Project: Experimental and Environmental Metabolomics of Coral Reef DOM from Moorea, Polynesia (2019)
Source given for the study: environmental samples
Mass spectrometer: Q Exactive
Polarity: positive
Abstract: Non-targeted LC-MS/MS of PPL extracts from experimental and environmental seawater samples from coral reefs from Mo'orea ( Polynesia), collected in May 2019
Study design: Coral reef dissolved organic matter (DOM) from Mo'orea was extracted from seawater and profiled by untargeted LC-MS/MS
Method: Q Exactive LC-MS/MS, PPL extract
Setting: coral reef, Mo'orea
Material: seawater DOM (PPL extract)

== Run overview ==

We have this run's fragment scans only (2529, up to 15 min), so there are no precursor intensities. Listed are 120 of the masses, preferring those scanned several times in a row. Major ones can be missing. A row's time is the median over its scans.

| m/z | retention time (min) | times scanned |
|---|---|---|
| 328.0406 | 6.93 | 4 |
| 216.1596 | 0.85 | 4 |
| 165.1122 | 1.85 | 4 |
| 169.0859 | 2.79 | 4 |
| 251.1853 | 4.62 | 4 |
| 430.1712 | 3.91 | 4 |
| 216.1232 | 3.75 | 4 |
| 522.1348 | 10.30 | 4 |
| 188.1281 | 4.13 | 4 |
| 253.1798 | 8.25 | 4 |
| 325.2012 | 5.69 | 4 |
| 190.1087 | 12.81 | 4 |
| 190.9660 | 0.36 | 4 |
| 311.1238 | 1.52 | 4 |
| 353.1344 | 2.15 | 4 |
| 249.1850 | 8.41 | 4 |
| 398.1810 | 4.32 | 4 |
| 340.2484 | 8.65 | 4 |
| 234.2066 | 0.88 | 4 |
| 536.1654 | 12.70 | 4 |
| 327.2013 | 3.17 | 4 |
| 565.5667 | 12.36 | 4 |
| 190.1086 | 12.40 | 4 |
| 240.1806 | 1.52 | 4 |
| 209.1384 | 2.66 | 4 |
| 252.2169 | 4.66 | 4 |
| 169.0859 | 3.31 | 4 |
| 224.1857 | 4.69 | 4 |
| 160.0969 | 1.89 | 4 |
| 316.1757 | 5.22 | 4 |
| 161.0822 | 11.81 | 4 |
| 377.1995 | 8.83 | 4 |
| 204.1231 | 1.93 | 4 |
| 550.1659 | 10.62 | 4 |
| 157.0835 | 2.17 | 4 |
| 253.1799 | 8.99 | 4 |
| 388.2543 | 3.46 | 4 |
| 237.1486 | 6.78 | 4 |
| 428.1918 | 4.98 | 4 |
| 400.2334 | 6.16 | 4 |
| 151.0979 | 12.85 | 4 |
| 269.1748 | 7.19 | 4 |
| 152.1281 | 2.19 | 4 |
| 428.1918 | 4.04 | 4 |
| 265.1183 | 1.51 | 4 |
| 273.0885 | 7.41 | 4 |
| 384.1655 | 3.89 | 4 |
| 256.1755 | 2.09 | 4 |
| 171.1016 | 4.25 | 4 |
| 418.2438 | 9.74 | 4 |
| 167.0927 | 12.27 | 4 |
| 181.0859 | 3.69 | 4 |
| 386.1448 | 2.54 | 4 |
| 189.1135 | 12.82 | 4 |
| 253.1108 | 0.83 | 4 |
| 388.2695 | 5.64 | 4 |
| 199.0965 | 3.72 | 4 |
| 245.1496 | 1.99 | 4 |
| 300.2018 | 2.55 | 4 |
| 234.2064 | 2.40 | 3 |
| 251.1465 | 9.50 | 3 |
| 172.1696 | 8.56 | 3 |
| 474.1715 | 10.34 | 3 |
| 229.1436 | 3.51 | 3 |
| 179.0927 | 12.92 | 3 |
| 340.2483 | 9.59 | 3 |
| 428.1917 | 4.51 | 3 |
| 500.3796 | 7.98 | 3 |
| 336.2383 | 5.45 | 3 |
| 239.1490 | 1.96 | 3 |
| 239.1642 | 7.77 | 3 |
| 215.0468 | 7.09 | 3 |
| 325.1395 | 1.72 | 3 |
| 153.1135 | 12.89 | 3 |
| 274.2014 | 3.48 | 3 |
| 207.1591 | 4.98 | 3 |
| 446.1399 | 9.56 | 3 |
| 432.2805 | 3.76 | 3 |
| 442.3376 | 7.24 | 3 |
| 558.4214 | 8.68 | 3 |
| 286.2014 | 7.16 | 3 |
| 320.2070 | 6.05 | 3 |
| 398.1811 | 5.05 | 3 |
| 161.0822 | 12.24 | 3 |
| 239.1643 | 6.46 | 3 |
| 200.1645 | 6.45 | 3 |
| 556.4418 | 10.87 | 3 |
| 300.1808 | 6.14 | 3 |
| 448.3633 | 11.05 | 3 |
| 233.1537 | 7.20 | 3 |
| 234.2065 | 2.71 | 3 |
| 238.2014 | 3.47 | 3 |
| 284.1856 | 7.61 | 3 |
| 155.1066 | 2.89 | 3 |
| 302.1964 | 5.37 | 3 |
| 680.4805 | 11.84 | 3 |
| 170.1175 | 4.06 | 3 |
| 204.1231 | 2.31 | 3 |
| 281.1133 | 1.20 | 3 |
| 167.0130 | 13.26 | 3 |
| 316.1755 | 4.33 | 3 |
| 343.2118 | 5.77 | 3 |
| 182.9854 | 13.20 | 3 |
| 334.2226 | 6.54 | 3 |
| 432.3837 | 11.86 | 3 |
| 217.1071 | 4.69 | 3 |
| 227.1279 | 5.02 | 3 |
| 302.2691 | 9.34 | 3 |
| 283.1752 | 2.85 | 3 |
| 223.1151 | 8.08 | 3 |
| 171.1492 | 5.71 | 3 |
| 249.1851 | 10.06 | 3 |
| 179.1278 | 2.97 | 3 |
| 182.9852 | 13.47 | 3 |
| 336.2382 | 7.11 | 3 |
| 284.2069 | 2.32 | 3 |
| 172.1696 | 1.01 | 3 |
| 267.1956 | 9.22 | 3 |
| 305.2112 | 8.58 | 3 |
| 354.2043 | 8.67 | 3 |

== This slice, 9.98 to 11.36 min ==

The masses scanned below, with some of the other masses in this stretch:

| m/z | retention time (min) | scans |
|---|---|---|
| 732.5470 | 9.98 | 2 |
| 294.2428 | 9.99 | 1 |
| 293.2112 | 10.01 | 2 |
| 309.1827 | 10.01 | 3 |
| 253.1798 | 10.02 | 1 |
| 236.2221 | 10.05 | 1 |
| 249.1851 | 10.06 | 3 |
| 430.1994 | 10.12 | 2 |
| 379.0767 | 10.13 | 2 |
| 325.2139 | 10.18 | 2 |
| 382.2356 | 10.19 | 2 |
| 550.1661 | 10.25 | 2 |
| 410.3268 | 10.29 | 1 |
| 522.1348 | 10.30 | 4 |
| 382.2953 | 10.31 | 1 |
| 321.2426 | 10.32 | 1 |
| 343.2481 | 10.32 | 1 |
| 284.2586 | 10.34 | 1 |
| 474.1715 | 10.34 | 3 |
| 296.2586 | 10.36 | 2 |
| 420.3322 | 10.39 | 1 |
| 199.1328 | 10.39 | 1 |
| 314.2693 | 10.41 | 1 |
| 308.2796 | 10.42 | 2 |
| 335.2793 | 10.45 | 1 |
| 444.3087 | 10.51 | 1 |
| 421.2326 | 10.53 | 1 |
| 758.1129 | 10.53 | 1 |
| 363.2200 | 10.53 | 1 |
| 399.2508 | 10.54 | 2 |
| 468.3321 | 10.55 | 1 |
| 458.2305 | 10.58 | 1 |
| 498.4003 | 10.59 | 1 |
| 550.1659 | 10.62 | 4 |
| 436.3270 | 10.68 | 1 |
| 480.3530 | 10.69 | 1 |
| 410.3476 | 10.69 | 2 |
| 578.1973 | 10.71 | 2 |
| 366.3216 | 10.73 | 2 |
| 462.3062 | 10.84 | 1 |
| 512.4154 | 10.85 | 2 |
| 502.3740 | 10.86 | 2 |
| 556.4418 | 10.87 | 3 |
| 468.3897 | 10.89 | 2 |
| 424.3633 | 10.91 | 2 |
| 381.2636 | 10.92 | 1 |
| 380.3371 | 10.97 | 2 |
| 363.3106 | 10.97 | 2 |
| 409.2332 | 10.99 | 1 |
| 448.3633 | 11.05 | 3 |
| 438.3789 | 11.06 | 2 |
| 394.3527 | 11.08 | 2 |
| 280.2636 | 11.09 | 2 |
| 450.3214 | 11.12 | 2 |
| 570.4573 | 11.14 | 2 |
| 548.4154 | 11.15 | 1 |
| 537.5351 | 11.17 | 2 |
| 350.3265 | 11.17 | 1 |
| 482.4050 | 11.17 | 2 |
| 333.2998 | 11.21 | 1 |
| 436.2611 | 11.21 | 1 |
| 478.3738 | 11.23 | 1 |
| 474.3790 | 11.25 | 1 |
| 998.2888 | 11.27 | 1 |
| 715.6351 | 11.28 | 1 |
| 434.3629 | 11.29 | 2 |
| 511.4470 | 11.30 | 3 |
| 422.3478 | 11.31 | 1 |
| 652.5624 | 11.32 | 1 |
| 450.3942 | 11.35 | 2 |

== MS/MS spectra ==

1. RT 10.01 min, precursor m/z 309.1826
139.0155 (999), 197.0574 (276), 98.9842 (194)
Ion formula probably C14H30O5P+. (p = 0.59).
Assigned peaks:
- 98.9842 H4O4P+
- 139.0155 C3H8O4P+
- 197.0574 C6H14O5P+

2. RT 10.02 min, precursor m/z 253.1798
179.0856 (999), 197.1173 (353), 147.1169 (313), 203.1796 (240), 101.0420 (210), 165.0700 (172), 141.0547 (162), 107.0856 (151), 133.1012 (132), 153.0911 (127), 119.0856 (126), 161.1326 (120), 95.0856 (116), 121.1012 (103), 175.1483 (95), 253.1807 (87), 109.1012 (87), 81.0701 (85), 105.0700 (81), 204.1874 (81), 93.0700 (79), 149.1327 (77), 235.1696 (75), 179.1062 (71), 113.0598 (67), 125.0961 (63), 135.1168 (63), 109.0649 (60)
C15H25O3+; most likely C15H24O3 as [M+H]+. No structure assigned. (p = 0.95).
Assigned peaks:
- 81.0701 C6H9+
- 93.0700 C7H9+
- 95.0856 C7H11+
- 105.0700 C8H9+
- 107.0856 C8H11+
- 109.0649 C7H9O+
- 109.1012 C8H13+
- 113.0598 C6H9O2+
- 119.0856 C9H11+
- 125.0961 C8H13O+
- 133.1012 C10H13+
- 135.1168 C10H15+
- 141.0547 C7H9O3+
- 147.1169 C11H15+
- 149.1327 C11H17+
- 153.0911 C9H13O2+
- 161.1326 C12H17+
- 175.1483 C13H19+
- 179.1062 C11H15O2+
- 197.1173 C11H17O3+
- 235.1696 C15H23O2+
- 253.1807 C15H25O3+ (precursor)

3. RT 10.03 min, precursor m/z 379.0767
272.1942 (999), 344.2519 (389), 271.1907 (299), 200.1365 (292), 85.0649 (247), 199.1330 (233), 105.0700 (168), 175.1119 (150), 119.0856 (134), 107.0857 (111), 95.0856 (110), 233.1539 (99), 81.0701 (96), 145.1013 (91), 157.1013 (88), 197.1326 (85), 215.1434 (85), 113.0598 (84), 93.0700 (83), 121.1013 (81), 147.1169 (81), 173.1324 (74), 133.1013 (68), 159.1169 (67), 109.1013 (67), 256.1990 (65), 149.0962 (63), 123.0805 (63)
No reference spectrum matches. No formula scored well. By mass alone: 173.1324 C13H17+, 159.1169 C12H15+, 157.1013 C12H13+, 149.0962 C10H13O+, 147.1169 C11H15+, 145.1013 C11H13+, 133.1013 C10H13+, 123.0805 C8H11O+, 119.0856 C9H11+, 113.0598 C6H9O2+, 109.1013 C8H13+, 107.0857 C8H11+, 105.0700 C8H9+, 95.0856 C7H11+, 93.0700 C7H9+, 85.0649 C5H9O+, 81.0701 C6H9+.

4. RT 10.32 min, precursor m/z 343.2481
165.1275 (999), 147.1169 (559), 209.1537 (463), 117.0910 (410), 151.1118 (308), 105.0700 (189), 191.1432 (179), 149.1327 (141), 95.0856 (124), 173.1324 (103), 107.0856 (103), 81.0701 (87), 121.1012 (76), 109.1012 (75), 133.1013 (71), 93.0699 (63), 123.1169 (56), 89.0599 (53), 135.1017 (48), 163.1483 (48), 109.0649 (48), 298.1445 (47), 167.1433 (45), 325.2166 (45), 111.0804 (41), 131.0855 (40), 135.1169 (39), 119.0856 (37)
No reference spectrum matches. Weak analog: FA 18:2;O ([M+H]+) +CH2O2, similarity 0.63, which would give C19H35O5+. Ranked ion formulas (unconfirmed): C19H35O5+, score 0.85. If C19H35O5+: fragments: 209.1537 C13H21O2+, 173.1324 C13H17+, 167.1433 C11H19O+, 165.1275 C11H17O+, 163.1483 C12H19+, 151.1118 C10H15O+, 149.1327 C11H17+, 147.1169 C11H15+, 135.1017 C6H15O3+, 133.1013 C10H13+, 131.0855 C10H11+, 123.1169 C9H15+, 117.0910 C6H13O2+, 111.0804 C7H11O+, 109.1012 C8H13+, 109.0649 C7H9O+, 107.0856 C8H11+, 105.0700 C8H9+, 95.0856 C7H11+, 93.0699 C7H9+, 81.0701 C6H9+.

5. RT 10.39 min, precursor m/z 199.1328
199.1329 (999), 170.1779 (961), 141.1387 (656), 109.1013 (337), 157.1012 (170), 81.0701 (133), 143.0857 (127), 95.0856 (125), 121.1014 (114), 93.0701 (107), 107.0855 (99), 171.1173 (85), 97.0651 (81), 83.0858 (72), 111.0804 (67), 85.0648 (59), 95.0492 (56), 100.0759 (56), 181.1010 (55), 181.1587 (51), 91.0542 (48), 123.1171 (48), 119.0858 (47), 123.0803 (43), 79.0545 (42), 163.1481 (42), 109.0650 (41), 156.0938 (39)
Ion formula C11H19O3+; adduct and structure open.

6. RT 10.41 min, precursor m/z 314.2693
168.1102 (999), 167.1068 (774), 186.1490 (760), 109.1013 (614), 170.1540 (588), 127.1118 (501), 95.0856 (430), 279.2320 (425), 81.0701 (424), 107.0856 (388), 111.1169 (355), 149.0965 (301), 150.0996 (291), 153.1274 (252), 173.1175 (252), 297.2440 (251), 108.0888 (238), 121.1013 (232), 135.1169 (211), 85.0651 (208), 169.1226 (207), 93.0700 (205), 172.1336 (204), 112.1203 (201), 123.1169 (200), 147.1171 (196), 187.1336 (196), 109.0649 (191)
Ion formula C18H36NO3+; adduct and structure open. (p = 1.00).
Assigned peaks:
- 81.0701 C6H9+
- 85.0651 C5H9O+
- 93.0700 C7H9+
- 95.0856 C7H11+
- 107.0856 C8H11+
- 109.0649 C7H9O+
- 109.1013 C8H13+
- 111.1169 C8H15+
- 123.1169 C9H15+
- 127.1118 C8H15O+
- 135.1169 C10H15+
- 147.1171 C11H15+
- 149.0965 C10H13O+
- 153.1274 C10H17O+
- 167.1068 C10H15O2+
- 169.1226 C10H17O2+
- 170.1540 C10H20NO+
- 172.1336 C9H18NO2+
- 173.1175 C9H17O3+
- 186.1490 C10H20NO2+
- 187.1336 C10H19O3+
- 279.2320 C18H31O2+

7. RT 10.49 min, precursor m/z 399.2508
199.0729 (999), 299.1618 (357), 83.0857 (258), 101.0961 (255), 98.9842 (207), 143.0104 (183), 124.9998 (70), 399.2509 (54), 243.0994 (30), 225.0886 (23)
[M+H]+, C18H39O7P, CCCCOCCOP(=O)(OCCOCCCC)OCCOCCCC, Tri(butoxyethyl)phosphate [level 2] No standard was run, so an isomer is possible. Belongs to Organic acids and derivatives > Organic phosphoric acids and derivatives.
Assigned peaks:
- 83.0857 C6H11+
- 98.9842 H4O4P+
- 101.0961 C6H13O+ (piece *CCOCCCC)
- 124.9998 C2H6O4P+
- 143.0104 C2H8O5P+
- 199.0729 C6H16O5P+
- 225.0886 C8H18O5P+
- 243.0994 C8H20O6P+
- 299.1618 C12H28O6P+ (piece *OP(=O)(OCCOCCCC)OCCOCCCC)
- 399.2509 C18H40O7P+ (precursor)

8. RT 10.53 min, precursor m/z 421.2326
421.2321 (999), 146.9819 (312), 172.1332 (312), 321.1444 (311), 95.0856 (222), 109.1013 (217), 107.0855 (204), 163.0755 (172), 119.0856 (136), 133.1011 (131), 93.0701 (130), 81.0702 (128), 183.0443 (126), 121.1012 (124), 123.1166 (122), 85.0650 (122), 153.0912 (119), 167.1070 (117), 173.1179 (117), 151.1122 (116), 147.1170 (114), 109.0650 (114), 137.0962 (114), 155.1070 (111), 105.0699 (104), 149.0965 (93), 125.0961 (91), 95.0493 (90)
Comes out with scan 7, and together they fit one molecule, C18H39O7P, as [M+H]+ there and [M+Na]+ here. [M+Na]+ of C18H39O7P, probably Tri(butoxyethyl)phosphate, CCCCOCCOP(=O)(OCCOCCCC)OCCOCCCC. (p = 0.73). Likely class: Organic phosphoric acids and derivatives. A better scan would help confirm this.
Assigned peaks:
- 81.0702 C6H9+
- 85.0650 C5H9O+
- 93.0701 C7H9+
- 95.0493 C6H7O+
- 95.0856 C7H11+
- 105.0699 C8H9+
- 107.0855 C8H11+
- 109.0650 C7H9O+
- 109.1013 C8H13+
- 119.0856 C9H11+
- 123.1166 C9H15+
- 125.0961 C8H13O+
- 133.1011 C10H13+
- 137.0962 C9H13O+
- 146.9819 C2H5NaO4P+
- 147.1170 C11H15+
- 149.0965 C10H13O+
- 151.1122 C10H15O+
- 153.0912 C9H13O2+
- 155.1070 C9H15O2+
- 163.0755 C10H11O2+
- 167.1070 C10H15O2+
- 173.1179 C9H17O3+
- 321.1444 C12H27NaO6P+
- 421.2321 C18H39NaO7P+ (precursor)
Chance of each structure for C18H39O7P [M+Na]+:
- 0.73 Tri(butoxyethyl)phosphate, CCCCOCCOP(=O)(OCCOCCCC)OCCOCCCC
- 0.05 tris(6-hydroxyhexyl) phosphate, O=P(OCCCCCCO)(OCCCCCCO)OCCCCCCO
- 0.05 tris[2-(2-methylpropoxy)ethyl] phosphate, CC(C)COCCOP(=O)(OCCOCC(C)C)OCCOCC(C)C
- 0.17 none of these

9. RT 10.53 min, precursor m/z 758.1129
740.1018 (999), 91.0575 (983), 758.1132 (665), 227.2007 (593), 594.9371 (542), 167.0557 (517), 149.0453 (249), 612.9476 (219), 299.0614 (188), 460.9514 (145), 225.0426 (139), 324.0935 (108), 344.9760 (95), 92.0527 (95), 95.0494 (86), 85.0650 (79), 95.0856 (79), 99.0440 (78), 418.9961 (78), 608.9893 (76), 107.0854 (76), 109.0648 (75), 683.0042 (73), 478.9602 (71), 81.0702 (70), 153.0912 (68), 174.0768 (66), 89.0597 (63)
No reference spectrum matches. Ranked ion formulas (unconfirmed): C28H34NNaO18PS+, score 0.23; C29H34ClNNaO17S+, score 0.10. Losses from the precursor: H2O to 740.1018. By mass alone: 153.0912 C9H13O2+, 109.0648 C7H9O+, 107.0854 C8H11+, 99.0440 C5H7O2+, 95.0856 C7H11+, 95.0494 C6H7O+, 89.0597 C4H9O2+, 85.0650 C5H9O+, 81.0702 C6H9+.

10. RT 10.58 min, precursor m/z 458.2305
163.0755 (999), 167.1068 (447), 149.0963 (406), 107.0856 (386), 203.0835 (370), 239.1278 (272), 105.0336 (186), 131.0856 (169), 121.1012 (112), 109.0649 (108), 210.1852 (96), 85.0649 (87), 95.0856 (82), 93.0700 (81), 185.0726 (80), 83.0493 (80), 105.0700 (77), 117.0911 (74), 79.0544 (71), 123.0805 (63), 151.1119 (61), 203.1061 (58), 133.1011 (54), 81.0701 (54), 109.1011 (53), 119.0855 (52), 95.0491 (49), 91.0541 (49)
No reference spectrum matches. Ranked ion formulas (unconfirmed): C22H37NO7P+, score 0.42. By mass alone: 167.1068 C10H15O2+, 151.1119 C10H15O+, 149.0963 C10H13O+, 133.1011 C10H13+, 131.0856 C10H11+, 123.0805 C8H11O+, 119.0855 C9H11+, 117.0911 C6H13O2+, 109.1011 C8H13+, 109.0649 C7H9O+, 107.0856 C8H11+, 105.0700 C8H9+, 95.0856 C7H11+, 93.0700 C7H9+, 85.0649 C5H9O+, 83.0493 C5H7O+, 81.0701 C6H9+, 79.0544 C6H7+.

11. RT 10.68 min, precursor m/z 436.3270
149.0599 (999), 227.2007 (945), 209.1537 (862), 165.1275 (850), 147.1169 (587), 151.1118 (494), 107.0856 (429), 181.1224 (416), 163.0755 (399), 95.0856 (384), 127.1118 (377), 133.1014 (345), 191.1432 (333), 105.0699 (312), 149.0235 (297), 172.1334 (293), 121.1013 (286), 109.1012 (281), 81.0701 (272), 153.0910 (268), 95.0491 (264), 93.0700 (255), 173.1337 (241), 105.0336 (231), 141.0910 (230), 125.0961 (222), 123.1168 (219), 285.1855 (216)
Ion formula probably C22H46NO7+. This ion alone may not settle the call. (p = 0.75).
Assigned peaks:
- 81.0701 C6H9+
- 93.0700 C7H9+
- 95.0491 C6H7O+
- 95.0856 C7H11+
- 105.0336 C7H5O+
- 105.0699 C8H9+
- 107.0856 C8H11+
- 109.1012 C8H13+
- 123.1168 C9H15+
- 125.0961 C8H13O+
- 127.1118 C8H15O+
- 133.1014 C10H13+
- 141.0910 C8H13O2+
- 147.1169 C11H15+
- 149.0235 C8H5O3+
- 149.0599 C9H9O2+
- 151.1118 C10H15O+
- 153.0910 C9H13O2+
- 163.0755 C10H11O2+
- 165.1275 C11H17O+
- 172.1334 C9H18NO2+
- 181.1224 C11H17O2+
- 191.1432 C13H19O+
- 209.1537 C13H21O2+
- 227.2007 C14H27O2+

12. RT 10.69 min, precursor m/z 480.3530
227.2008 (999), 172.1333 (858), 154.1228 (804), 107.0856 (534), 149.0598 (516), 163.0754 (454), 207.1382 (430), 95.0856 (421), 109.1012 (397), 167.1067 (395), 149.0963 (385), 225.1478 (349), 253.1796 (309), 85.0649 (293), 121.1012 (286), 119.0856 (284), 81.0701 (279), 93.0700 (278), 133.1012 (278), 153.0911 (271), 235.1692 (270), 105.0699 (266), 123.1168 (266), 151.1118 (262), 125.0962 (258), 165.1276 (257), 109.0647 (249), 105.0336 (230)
Ion formula probably C24H50NO8+. This ion alone may not settle the call. (p = 0.54).
Assigned peaks:
- 81.0701 C6H9+
- 85.0649 C5H9O+
- 93.0700 C7H9+
- 95.0856 C7H11+
- 105.0336 C7H5O+
- 105.0699 C8H9+
- 107.0856 C8H11+
- 109.0647 C7H9O+
- 109.1012 C8H13+
- 119.0856 C9H11+
- 123.1168 C9H15+
- 125.0962 C8H13O+
- 133.1012 C10H13+
- 149.0598 C9H9O2+
- 149.0963 C10H13O+
- 151.1118 C10H15O+
- 153.0911 C9H13O2+
- 154.1228 C9H16NO+
- 163.0754 C10H11O2+
- 165.1276 C11H17O+
- 167.1067 C10H15O2+
- 172.1333 C9H18NO2+
- 207.1382 C13H19O2+
- 225.1478 C13H21O3+
- 227.2008 C14H27O2+
- 235.1692 C15H23O2+
- 253.1796 C15H25O3+

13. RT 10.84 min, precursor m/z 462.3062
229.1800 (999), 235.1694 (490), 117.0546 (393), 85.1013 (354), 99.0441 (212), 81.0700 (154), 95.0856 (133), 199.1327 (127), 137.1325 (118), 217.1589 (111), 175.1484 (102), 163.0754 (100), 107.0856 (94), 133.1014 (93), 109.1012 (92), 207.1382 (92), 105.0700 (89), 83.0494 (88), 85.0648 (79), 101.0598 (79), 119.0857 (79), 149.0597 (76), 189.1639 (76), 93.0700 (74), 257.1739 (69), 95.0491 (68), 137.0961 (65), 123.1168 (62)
Ion formula probably C23H44NO8+. This spectrum alone may not be enough to confirm it. (p = 0.52).
Assigned peaks:
- 81.0700 C6H9+
- 83.0494 C5H7O+
- 85.0648 C5H9O+
- 85.1013 C6H13+
- 93.0700 C7H9+
- 95.0491 C6H7O+
- 95.0856 C7H11+
- 99.0441 C5H7O2+
- 101.0598 C5H9O2+
- 105.0700 C8H9+
- 107.0856 C8H11+
- 109.1012 C8H13+
- 117.0546 C5H9O3+
- 119.0857 C9H11+
- 123.1168 C9H15+
- 133.1014 C10H13+
- 137.0961 C9H13O+
- 137.1325 C10H17+
- 149.0597 C9H9O2+
- 163.0754 C10H11O2+
- 175.1484 C13H19+
- 189.1639 C14H21+
- 199.1327 C11H19O3+
- 207.1382 C13H19O2+
- 217.1589 C15H21O+
- 229.1800 C13H25O3+
- 235.1694 C15H23O2+
- 257.1739 C14H25O4+

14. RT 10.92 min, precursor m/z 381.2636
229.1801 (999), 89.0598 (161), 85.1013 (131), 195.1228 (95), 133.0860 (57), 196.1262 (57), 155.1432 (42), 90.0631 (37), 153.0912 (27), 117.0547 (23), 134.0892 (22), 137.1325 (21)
C22H37O5+; most likely C22H36O5 as [M+H]+. No structure assigned. A better scan would help confirm this. (p = 0.74).
Assigned peaks:
- 85.1013 C6H13+
- 155.1432 C10H19O+
- 195.1228 C8H19O5+
- 229.1801 C13H25O3+

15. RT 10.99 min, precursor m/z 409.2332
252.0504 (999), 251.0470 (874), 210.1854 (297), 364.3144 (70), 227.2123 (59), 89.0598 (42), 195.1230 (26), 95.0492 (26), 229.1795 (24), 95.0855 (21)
Ion formula probably C22H35NO4P+. What was isolated is the M+1 isotope of that ion. (p = 0.77)

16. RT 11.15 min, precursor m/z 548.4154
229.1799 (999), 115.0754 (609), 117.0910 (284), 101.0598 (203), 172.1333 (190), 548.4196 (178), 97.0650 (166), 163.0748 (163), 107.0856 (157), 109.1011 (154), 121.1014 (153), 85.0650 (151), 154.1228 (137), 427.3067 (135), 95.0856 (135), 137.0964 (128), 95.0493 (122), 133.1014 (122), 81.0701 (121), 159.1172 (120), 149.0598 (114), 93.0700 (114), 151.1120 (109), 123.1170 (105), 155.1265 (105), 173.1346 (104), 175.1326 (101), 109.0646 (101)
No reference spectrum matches. Ranked ion formulas (unconfirmed): C29H58NO8+, score 0.77. If C29H58NO8+: fragment formulas: 229.1799 C13H25O3+, 175.1326 C9H19O3+, 172.1333 C9H18NO2+, 163.0748 C10H11O2+, 159.1172 C12H15+, 154.1228 C9H16NO+, 151.1120 C10H15O+, 149.0598 C9H9O2+, 137.0964 C9H13O+, 133.1014 C10H13+, 123.1170 C9H15+, 117.0910 C6H13O2+, 115.0754 C6H11O2+, 109.1011 C8H13+, 109.0646 C7H9O+, 107.0856 C8H11+, 101.0598 C5H9O2+, 97.0650 C6H9O+, 95.0856 C7H11+, 95.0493 C6H7O+, 93.0700 C7H9+, 85.0650 C5H9O+, 81.0701 C6H9+.

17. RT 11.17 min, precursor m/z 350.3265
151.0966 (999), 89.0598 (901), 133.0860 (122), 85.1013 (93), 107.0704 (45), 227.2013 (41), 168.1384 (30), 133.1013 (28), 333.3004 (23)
C19H44NO4+; most likely C19H40O4 as [M+NH4]+. No structure assigned. (p = 0.94). Likely class: Organooxygen compounds.
Assigned peaks:
- 85.1013 C6H13+
- 107.0704 C4H11O3+
- 151.0966 C6H15O4+
Chance of each structure for C19H40O4 [M+NH4]+:
- 0.50 2-[2-(2-tridecoxyethoxy)ethoxy]ethanol, CCCCCCCCCCCCCOCCOCCOCCO
- 0.09 2-[2-(2-tridecan-2-yloxyethoxy)ethoxy]ethanol, CCCCCCCCCCCC(C)OCCOCCOCCO
- 0.41 none of these

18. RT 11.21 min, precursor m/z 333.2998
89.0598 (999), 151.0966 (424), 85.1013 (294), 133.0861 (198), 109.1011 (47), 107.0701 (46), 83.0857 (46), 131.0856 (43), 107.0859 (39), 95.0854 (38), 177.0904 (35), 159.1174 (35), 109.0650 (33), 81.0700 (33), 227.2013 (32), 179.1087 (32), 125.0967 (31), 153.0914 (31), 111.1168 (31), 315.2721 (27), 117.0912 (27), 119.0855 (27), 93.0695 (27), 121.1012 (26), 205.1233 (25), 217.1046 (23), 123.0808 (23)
Comes out with scan 17, and together they fit one molecule, C19H40O4, as [M+NH4]+ there and [M+H]+ here. [M+H]+ of C19H40O4; a weak lead is 2-[2-(2-tridecoxyethoxy)ethoxy]ethanol, CCCCCCCCCCCCCOCCOCCOCCO or something close to it. (p = 0.51). Likely class: Organooxygen compounds.
Assigned peaks:
- 83.0857 C6H11+
- 85.1013 C6H13+
- 107.0701 C4H11O3+
- 109.1011 C8H13+
- 151.0966 C6H15O4+
Chance of each structure for C19H40O4 [M+H]+:
- 0.18 2-[2-(2-tridecoxyethoxy)ethoxy]ethanol, CCCCCCCCCCCCCOCCOCCOCCO
- 0.82 none of these

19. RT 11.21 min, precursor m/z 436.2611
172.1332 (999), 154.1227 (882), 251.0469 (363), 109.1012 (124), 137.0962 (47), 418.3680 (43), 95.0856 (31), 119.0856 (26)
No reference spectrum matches. Ranked ion formulas (unconfirmed): C24H39NO4P+, score 0.34. By mass alone: 172.1332 C9H18NO2+, 154.1227 C9H16NO+, 109.1012 C8H13+.

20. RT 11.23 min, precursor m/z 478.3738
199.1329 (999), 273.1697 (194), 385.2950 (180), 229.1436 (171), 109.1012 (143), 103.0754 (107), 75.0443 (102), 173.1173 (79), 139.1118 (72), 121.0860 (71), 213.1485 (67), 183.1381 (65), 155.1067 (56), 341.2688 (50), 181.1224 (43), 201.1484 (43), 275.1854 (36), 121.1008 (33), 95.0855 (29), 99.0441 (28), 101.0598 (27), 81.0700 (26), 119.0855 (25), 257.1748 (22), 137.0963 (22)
C25H52NO7+; most likely C25H48O7 as [M+NH4]+. No structure assigned. (p = 0.93).
Assigned peaks:
- 75.0443 C3H7O2+
- 103.0754 C5H11O2+
- 109.1012 C8H13+
- 139.1118 C9H15O+
- 155.1067 C9H15O2+
- 173.1173 C9H17O3+
- 181.1224 C11H17O2+
- 183.1381 C11H19O2+
- 199.1329 C11H19O3+
- 201.1484 C11H21O3+
- 213.1485 C12H21O3+
- 229.1436 C12H21O4+
- 385.2950 C22H41O5+

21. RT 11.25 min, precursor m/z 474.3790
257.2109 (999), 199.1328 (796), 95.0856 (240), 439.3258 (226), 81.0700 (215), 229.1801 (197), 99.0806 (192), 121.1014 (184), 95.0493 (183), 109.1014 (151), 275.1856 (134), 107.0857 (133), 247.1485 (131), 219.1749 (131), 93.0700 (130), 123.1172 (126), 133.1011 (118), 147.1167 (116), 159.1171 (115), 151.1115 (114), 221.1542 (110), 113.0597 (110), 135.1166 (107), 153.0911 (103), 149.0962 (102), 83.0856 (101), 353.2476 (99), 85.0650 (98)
C26H52NO6+; most likely C26H48O6 as [M+NH4]+. No structure assigned. (p = 0.72).
Assigned peaks:
- 81.0700 C6H9+
- 83.0856 C6H11+
- 85.0650 C5H9O+
- 93.0700 C7H9+
- 95.0493 C6H7O+
- 95.0856 C7H11+
- 99.0806 C6H11O+
- 107.0857 C8H11+
- 109.1014 C8H13+
- 113.0597 C6H9O2+
- 123.1172 C9H15+
- 133.1011 C10H13+
- 135.1166 C10H15+
- 147.1167 C11H15+
- 149.0962 C10H13O+
- 151.1115 C10H15O+
- 153.0911 C9H13O2+
- 159.1171 C12H15+
- 199.1328 C11H19O3+
- 219.1749 C15H23O+
- 221.1542 C14H21O2+
- 229.1801 C13H25O3+
- 257.2109 C15H29O3+
- 275.1856 C14H27O5+

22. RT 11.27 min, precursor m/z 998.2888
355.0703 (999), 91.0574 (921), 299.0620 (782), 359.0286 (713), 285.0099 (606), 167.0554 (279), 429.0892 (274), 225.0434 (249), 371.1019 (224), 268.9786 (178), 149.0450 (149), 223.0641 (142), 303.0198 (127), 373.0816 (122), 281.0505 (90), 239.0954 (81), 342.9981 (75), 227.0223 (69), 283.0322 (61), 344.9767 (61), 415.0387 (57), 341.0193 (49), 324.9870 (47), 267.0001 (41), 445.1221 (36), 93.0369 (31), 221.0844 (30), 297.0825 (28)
Likely siloxane background ion. (p = 0.95)

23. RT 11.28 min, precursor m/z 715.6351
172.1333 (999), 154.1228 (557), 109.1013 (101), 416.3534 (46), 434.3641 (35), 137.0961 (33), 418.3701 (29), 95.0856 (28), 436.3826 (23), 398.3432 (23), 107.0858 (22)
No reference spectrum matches. Ranked ion formulas (unconfirmed): C45H83N2O4+, score 0.63. If C45H83N2O4+: fragment formulas: 416.3534 C27H46NO2+, 172.1333 C9H18NO2+, 154.1228 C9H16NO+, 109.1013 C8H13+.

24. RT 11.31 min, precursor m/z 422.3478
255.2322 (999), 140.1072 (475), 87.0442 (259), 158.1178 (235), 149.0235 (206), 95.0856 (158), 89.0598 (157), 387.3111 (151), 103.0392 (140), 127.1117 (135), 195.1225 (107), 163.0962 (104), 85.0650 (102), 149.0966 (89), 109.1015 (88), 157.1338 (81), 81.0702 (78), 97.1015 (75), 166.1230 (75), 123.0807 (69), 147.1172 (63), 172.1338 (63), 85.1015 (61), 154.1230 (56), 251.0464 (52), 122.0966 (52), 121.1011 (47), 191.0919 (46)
Ion formula C22H48NO6+; adduct and structure open. (p = 0.98). Likely class: Fatty Acyls.
Assigned peaks:
- 81.0702 C6H9+
- 85.0650 C5H9O+
- 85.1015 C6H13+
- 87.0442 C4H7O2+
- 95.0856 C7H11+
- 97.1015 C7H13+
- 103.0392 C4H7O3+
- 109.1015 C8H13+
- 123.0807 C8H11O+
- 127.1117 C8H15O+
- 147.1172 C11H15+
- 149.0966 C10H13O+
- 154.1230 C9H16NO+
- 158.1178 C8H16NO2+
- 163.0962 C7H15O4+
- 166.1230 C10H16NO+
- 172.1338 C9H18NO2+
- 191.0919 C8H15O5+
- 195.1225 C8H19O5+
- 387.3111 C22H43O5+

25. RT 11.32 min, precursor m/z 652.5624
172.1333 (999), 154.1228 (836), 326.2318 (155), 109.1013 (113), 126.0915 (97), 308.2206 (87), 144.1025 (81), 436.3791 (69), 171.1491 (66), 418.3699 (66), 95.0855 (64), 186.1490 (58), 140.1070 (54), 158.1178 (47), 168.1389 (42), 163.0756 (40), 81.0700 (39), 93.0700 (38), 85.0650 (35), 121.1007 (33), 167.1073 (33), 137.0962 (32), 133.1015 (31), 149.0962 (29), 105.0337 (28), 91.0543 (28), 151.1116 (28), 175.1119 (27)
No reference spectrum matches. Ranked ion formulas (unconfirmed): C38H74N3O5+, score 0.26. By mass alone: 172.1333 C9H18NO2+, 171.1491 C9H19N2O+, 154.1228 C9H16NO+, 140.1070 C8H14NO+, 126.0915 C7H12NO+, 109.1013 C8H13+, 95.0855 C7H11+.

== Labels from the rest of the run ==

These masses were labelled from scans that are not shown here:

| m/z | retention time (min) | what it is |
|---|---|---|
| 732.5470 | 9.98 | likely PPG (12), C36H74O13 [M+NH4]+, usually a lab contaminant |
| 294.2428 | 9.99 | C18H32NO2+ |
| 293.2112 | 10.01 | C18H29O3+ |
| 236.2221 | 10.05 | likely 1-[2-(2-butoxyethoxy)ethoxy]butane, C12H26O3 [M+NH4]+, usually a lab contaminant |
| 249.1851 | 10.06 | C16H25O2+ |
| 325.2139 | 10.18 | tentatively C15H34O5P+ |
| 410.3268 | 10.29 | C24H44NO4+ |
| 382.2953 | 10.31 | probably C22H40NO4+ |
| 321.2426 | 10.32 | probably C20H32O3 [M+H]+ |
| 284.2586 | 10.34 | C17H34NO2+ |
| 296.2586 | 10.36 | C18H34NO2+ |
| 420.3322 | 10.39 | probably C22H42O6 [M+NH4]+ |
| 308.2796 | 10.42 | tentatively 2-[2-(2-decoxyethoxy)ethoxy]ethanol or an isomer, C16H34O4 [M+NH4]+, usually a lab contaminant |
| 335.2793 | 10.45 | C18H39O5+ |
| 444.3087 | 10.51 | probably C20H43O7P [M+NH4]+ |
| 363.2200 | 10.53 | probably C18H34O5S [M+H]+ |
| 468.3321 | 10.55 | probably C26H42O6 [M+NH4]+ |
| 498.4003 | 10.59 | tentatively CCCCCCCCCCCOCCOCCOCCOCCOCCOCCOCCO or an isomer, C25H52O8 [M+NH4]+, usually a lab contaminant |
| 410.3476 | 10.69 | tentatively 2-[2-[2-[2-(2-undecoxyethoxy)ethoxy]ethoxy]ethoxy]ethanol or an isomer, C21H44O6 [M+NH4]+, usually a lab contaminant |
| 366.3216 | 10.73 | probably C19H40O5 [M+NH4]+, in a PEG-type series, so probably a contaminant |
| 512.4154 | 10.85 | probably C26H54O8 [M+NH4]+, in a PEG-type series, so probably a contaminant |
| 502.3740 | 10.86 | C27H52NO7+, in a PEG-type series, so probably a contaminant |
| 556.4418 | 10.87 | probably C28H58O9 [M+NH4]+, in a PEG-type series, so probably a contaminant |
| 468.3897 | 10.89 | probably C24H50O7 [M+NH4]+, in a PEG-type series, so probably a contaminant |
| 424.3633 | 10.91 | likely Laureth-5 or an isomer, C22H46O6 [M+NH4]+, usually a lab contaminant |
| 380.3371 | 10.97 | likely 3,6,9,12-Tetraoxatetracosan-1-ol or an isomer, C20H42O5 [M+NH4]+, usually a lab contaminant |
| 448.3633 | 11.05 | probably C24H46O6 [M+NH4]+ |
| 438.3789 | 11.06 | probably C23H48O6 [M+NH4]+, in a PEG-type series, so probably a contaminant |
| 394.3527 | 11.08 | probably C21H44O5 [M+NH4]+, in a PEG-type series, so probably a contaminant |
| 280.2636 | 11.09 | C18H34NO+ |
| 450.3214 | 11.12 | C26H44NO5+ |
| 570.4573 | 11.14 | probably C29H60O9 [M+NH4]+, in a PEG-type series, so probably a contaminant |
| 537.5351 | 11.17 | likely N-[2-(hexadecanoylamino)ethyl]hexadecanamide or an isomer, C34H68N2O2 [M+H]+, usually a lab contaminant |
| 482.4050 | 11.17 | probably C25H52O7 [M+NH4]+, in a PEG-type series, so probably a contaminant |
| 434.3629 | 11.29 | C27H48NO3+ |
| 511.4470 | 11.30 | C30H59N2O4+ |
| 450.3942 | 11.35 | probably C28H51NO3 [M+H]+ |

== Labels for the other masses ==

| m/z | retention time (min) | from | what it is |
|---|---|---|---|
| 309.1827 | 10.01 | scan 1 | tentatively C14H30O5P+ |
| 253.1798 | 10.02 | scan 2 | probably C15H24O3 [M+H]+ |
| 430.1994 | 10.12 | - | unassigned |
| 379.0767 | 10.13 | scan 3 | unassigned |
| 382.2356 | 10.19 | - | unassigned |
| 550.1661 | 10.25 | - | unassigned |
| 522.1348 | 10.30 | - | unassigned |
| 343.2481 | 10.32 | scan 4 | unassigned |
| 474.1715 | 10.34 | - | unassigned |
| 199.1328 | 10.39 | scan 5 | probably C11H19O3+ |
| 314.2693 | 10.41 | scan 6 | C18H36NO3+ |
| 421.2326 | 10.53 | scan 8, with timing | probably [M+Na]+ of the molecule that gives 399.2508 (putatively Tri(butoxyethyl)phosphate), usually a lab contaminant |
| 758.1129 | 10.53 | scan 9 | unassigned |
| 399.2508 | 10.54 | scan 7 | putatively Tri(butoxyethyl)phosphate, C18H39O7P [M+H]+, usually a lab contaminant |
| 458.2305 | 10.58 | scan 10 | unassigned |
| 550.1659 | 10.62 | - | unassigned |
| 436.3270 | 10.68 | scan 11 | tentatively C22H46NO7+ |
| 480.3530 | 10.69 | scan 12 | tentatively C24H50NO8+ |
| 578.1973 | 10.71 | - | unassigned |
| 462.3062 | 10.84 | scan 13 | tentatively C23H44NO8+ |
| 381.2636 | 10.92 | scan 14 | probably C22H36O5 [M+H]+ |
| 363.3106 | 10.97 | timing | probably [M+H]+ of the molecule that gives 380.3371 (likely 3,6,9,12-Tetraoxatetracosan-1-ol or an isomer), usually a lab contaminant |
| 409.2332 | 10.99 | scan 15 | perhaps an isotope peak of C22H35NO4P+ |
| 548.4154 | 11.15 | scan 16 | unassigned |
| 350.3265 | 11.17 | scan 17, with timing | probably [M+NH4]+ of the molecule that gives 333.2998 (tentatively 2-[2-(2-tridecoxyethoxy)ethoxy]ethanol or an isomer), usually a lab contaminant |
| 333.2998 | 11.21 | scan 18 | tentatively 2-[2-(2-tridecoxyethoxy)ethoxy]ethanol or an isomer, C19H40O4 [M+H]+, usually a lab contaminant |
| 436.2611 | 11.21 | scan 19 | unassigned |
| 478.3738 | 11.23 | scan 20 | probably C25H48O7 [M+NH4]+ |
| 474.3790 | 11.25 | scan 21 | probably C26H48O6 [M+NH4]+ |
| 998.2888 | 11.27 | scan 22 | probably a siloxane background ion |
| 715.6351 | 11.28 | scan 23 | unassigned |
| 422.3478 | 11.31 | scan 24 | C22H48NO6+ |
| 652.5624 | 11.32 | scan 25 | unassigned |

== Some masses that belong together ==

- At 10.54 min, 2 masses probably come from one molecule, putatively Tri(butoxyethyl)phosphate (C18H39O7P), usually a lab contaminant: 399.2508 [M+H]+ and 421.2326 [M+Na]+.
- At 10.97 min, 2 masses probably come from one molecule, likely 3,6,9,12-Tetraoxatetracosan-1-ol or an isomer (C20H42O5), usually a lab contaminant: 380.3371 [M+NH4]+ and 363.3106 [M+H]+.
- At 11.21 min, 2 masses probably come from one molecule, tentatively 2-[2-(2-tridecoxyethoxy)ethoxy]ethanol or an isomer (C19H40O4), usually a lab contaminant: 333.2998 [M+H]+ and 350.3265 [M+NH4]+.